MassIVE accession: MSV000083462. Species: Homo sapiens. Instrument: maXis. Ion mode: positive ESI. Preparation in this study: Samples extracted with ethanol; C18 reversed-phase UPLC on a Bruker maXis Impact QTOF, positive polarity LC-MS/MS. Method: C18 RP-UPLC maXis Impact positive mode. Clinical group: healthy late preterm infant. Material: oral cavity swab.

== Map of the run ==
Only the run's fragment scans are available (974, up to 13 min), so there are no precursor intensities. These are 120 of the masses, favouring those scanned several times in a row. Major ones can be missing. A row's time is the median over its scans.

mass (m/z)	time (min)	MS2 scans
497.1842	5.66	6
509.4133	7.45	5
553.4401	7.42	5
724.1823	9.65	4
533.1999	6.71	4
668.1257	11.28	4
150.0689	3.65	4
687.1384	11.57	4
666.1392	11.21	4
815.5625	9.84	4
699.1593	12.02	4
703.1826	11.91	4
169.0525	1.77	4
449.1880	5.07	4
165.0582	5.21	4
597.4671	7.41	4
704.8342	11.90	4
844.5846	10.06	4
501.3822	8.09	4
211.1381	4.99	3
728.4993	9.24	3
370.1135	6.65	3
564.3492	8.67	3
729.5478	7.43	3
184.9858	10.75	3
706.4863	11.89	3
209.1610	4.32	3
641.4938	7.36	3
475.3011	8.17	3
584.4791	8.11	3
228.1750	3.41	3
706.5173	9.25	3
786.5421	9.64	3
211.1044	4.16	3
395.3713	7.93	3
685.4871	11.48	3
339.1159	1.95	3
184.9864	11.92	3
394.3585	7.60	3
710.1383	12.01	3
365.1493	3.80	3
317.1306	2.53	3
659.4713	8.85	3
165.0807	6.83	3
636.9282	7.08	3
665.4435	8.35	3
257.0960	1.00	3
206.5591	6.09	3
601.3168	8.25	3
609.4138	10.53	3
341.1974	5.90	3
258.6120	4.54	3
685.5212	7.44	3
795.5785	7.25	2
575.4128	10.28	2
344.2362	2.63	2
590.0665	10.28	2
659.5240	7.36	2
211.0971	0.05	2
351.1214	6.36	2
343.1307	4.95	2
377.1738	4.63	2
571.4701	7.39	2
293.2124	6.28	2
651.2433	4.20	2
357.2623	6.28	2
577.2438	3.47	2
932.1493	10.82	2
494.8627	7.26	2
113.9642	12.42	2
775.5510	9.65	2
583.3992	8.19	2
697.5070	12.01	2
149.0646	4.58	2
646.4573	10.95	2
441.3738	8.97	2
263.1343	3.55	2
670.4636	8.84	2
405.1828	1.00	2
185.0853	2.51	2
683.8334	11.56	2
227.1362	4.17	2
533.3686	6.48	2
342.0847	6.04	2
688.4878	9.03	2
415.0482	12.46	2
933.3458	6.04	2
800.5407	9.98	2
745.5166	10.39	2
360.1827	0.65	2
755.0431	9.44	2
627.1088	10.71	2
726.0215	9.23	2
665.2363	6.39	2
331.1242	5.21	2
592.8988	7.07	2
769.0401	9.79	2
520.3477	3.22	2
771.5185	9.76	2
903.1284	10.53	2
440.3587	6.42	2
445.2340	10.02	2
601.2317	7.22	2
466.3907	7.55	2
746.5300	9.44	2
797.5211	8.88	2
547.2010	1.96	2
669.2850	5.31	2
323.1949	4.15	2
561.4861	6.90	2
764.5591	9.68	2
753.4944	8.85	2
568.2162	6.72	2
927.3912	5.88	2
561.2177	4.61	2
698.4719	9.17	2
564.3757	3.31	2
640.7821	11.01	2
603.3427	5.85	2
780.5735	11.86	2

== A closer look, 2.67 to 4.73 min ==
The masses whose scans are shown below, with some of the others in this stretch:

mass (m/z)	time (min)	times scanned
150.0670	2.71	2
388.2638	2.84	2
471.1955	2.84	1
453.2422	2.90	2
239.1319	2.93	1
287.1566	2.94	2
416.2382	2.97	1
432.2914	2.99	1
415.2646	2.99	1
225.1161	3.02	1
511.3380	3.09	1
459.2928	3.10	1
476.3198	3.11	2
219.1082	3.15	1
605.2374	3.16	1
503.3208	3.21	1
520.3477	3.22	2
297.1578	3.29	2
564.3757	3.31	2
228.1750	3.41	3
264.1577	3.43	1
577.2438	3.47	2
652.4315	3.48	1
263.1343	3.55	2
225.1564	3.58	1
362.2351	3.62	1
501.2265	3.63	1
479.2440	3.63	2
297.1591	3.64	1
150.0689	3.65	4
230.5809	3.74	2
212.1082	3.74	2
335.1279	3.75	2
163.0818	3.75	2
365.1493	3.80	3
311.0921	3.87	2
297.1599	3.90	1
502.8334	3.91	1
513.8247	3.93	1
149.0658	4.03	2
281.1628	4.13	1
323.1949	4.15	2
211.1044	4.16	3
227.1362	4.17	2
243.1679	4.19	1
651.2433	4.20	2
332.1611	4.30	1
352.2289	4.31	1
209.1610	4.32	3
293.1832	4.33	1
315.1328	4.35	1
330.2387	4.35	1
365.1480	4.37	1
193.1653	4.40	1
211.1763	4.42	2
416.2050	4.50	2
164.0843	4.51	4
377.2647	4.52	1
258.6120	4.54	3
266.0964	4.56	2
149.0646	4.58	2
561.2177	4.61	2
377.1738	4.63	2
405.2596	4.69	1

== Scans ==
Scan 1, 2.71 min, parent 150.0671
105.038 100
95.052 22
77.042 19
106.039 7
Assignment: Likely formula C7H7N3O ([M+H]+, ion C7H8N3O+). Some main peaks are unassigned, so the spectrum may be mixed.

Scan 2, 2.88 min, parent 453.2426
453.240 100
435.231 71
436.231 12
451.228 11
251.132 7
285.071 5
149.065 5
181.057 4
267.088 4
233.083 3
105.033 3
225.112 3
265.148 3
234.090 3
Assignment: Precursor loses H2O to 435.231. Candidate ion formulas, none certain: C26H31F2N4O+ 0.10. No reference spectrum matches.

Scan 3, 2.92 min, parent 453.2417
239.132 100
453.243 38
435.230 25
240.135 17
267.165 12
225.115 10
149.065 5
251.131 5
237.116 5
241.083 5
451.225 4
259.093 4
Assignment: Precursor loses H2O to 435.230. Best ion formula, uncertain: C19H37N2O10+. This ion alone may not settle the call.

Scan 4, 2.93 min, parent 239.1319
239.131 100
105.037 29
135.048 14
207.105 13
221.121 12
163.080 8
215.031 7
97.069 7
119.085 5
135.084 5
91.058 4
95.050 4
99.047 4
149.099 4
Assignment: Precursor loses H2O to 221.121, CH4O to 207.105. Candidate ion formulas, none certain: C10H23O4S+ 0.79. The first would be C10H22O4S as [M+H]+. If C10H23O4S+: peaks explained: 135.048 C5H11O2S+, 105.037 C4H9OS+. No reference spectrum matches.

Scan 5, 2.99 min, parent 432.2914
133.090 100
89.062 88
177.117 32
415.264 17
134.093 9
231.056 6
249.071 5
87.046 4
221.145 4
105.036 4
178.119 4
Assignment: Precursor loses NH3 to 415.264. Best ion formula, uncertain: C24H38N3O4+. A better scan would help confirm this.

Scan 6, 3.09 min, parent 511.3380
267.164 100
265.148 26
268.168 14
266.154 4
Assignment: Candidate ion formulas, none certain: C27H47N2O7+ 0.11. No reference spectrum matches.

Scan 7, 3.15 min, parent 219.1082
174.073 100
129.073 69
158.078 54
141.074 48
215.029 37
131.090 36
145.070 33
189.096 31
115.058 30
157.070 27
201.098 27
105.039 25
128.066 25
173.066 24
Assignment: Precursor loses H2O to 201.098, CH2O to 189.096, C2H6O to 173.066. Formula: undetermined. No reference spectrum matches.

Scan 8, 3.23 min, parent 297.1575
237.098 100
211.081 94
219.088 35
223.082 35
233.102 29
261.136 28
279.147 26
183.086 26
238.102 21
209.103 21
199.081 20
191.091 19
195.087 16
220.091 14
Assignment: Precursor loses H2O to 279.147, 2 H2O to 261.136. Best ion formula, uncertain: C18H21N2O2+. A better scan would help confirm this. Some main peaks are unassigned, so the spectrum may be mixed.

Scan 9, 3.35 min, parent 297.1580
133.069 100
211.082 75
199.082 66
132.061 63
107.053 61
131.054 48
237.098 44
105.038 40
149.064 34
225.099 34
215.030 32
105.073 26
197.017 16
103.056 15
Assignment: Best ion formula, uncertain: C18H21N2O2+. A better scan would help confirm this. Some main peaks are unassigned, so the spectrum may be mixed.

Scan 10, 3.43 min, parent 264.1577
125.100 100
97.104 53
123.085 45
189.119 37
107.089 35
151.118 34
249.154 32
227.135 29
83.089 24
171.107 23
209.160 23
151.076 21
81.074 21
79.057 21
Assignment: Best ion formula, uncertain: C15H22NO3+. This spectrum alone may not be enough to confirm it. Some main peaks are unassigned, so the spectrum may be mixed.

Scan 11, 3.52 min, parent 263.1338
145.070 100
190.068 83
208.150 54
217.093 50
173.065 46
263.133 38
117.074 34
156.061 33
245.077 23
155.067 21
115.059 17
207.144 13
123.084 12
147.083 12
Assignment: Precursor loses C2H6O to 217.093. Formula: undetermined. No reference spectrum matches.

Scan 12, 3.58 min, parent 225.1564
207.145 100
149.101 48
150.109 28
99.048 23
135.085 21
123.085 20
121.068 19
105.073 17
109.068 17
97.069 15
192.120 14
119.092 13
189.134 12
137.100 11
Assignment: Precursor loses H2O to 207.145, 2 H2O to 189.134. Formula: undetermined. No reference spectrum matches.

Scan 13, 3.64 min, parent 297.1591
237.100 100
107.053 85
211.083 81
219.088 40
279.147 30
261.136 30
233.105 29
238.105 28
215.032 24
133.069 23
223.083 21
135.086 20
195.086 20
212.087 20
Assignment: Precursor loses H2O to 279.147, 2 H2O to 261.136. Best ion formula, uncertain: C18H21N2O2+. A better scan would help confirm this. Some main peaks are unassigned, so the spectrum may be mixed.

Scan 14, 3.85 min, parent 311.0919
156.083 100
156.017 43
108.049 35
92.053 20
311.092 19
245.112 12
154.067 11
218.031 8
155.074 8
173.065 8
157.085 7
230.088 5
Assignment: Candidate ion formulas, none certain: C10H19N2O7S+ 0.09. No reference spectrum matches.

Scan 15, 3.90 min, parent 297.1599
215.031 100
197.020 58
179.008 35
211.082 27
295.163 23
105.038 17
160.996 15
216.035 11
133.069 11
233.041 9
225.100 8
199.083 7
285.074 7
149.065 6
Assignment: Best ion formula, uncertain: C18H21N2O2+. A better scan would help confirm this. Some main peaks are unassigned, so the spectrum may be mixed.

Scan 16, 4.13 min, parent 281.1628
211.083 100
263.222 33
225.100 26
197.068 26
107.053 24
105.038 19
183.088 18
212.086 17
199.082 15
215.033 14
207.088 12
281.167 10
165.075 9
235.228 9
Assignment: Precursor loses C4H8 to 225.100. Best ion formula, uncertain: C18H21N2O+. Some main peaks are unassigned, so the spectrum may be mixed.

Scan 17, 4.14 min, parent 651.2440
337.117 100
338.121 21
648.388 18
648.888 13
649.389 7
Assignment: Best ion formula, uncertain: C34H36N4NaO8+.

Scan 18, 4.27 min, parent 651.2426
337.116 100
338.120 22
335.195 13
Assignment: Best ion formula, uncertain: C34H36N4NaO8+.

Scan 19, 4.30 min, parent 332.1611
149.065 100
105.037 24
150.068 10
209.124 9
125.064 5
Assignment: Best ion formula, uncertain: C16H27ClNO4+. A better scan would help confirm this. Some main peaks are unassigned, so the spectrum may be mixed.

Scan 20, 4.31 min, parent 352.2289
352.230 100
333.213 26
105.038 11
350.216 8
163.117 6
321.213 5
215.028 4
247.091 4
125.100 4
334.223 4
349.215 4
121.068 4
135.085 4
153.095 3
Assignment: Candidate ion formulas, none certain: C20H34NO2S+ 0.10. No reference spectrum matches.

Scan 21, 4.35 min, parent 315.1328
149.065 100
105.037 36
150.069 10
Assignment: Best ion formula, uncertain: C17H19N2O4+. A better scan would help confirm this. Some main peaks are unassigned, so the spectrum may be mixed.

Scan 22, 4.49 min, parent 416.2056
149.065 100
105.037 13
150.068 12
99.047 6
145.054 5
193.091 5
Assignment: Best ion formula, uncertain: C23H30NO6+. This ion alone may not settle the call. Some main peaks are unassigned, so the spectrum may be mixed.

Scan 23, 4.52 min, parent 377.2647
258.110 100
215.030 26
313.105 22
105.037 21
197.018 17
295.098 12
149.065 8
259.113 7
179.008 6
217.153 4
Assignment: Candidate ion formulas, none certain: C18H37N2O6+ 0.13. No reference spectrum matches.

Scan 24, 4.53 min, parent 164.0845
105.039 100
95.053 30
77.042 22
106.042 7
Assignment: Candidate ion formulas, none certain: C5H14N3OS+ 0.37. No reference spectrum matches.

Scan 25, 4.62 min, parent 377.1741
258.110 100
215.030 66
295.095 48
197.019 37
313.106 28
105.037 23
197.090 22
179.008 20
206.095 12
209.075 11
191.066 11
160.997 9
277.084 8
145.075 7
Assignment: Candidate ion formulas, none certain: C16H29N2O6S+ 0.12. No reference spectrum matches.

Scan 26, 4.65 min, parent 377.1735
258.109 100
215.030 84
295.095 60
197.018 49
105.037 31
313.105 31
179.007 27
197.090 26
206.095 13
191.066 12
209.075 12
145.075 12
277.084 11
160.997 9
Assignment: Candidate ion formulas, none certain: C16H29N2O6S+ 0.10. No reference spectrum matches.

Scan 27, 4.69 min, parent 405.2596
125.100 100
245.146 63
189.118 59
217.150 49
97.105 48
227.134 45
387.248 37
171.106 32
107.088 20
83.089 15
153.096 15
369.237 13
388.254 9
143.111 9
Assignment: Precursor loses H2O to 387.248, 2 H2O to 369.237. Formula: undetermined. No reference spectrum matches.

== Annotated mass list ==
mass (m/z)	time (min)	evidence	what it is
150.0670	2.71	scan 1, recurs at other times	probably C7H7N3O [M+H]+ (the spectrum may be mixed) (perhaps background, or a peak's tail)
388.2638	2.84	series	probably an ethoxylated polymer, one of a series 44.026 Da apart in neutral mass
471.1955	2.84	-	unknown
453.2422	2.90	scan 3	tentatively C19H37N2O10+
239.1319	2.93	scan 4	unknown
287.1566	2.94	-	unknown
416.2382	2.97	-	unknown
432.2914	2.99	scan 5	tentatively C24H38N3O4+
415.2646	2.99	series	probably an ethoxylated polymer, one of a series 44.026 Da apart in neutral mass
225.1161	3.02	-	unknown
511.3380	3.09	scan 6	unknown
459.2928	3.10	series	probably an ethoxylated polymer, one of a series 44.026 Da apart in neutral mass
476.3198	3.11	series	probably an ethoxylated polymer, one of a series 44.026 Da apart in neutral mass
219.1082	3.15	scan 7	unknown
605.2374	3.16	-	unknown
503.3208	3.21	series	probably an ethoxylated polymer, one of a series 44.026 Da apart in neutral mass
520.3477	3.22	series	probably an ethoxylated polymer, one of a series 44.026 Da apart in neutral mass
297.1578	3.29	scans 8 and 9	tentatively C18H21N2O2+ (the spectrum may be mixed)
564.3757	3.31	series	probably an ethoxylated polymer, one of a series 44.026 Da apart in neutral mass
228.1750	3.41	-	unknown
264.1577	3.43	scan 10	tentatively C15H22NO3+ (the spectrum may be mixed)
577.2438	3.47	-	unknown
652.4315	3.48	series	probably an ethoxylated polymer, one of a series 44.026 Da apart in neutral mass
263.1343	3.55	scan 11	unknown
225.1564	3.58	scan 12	unknown
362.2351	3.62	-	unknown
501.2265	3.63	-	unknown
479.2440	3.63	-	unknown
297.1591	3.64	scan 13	tentatively C18H21N2O2+ (the spectrum may be mixed)
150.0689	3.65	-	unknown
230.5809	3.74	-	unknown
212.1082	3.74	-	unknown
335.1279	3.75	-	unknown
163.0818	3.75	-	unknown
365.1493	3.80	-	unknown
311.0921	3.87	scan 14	unknown
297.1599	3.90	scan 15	tentatively C18H21N2O2+ (the spectrum may be mixed)
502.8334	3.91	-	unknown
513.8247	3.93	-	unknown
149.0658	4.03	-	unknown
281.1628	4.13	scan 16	tentatively C18H21N2O+ (the spectrum may be mixed)
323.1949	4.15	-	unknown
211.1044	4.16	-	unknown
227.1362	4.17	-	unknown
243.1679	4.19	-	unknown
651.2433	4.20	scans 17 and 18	tentatively C34H36N4NaO8+
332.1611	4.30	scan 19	tentatively C16H27ClNO4+ (the spectrum may be mixed)
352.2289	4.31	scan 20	unknown
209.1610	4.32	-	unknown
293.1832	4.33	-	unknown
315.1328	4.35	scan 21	tentatively C17H19N2O4+ (the spectrum may be mixed)
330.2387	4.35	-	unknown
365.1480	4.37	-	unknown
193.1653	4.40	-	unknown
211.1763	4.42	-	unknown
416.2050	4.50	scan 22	tentatively C23H30NO6+ (the spectrum may be mixed)
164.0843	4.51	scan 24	unknown
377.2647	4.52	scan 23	unknown
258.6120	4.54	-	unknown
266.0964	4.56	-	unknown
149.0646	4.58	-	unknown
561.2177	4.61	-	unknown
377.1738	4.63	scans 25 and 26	unknown
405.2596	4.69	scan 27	unknown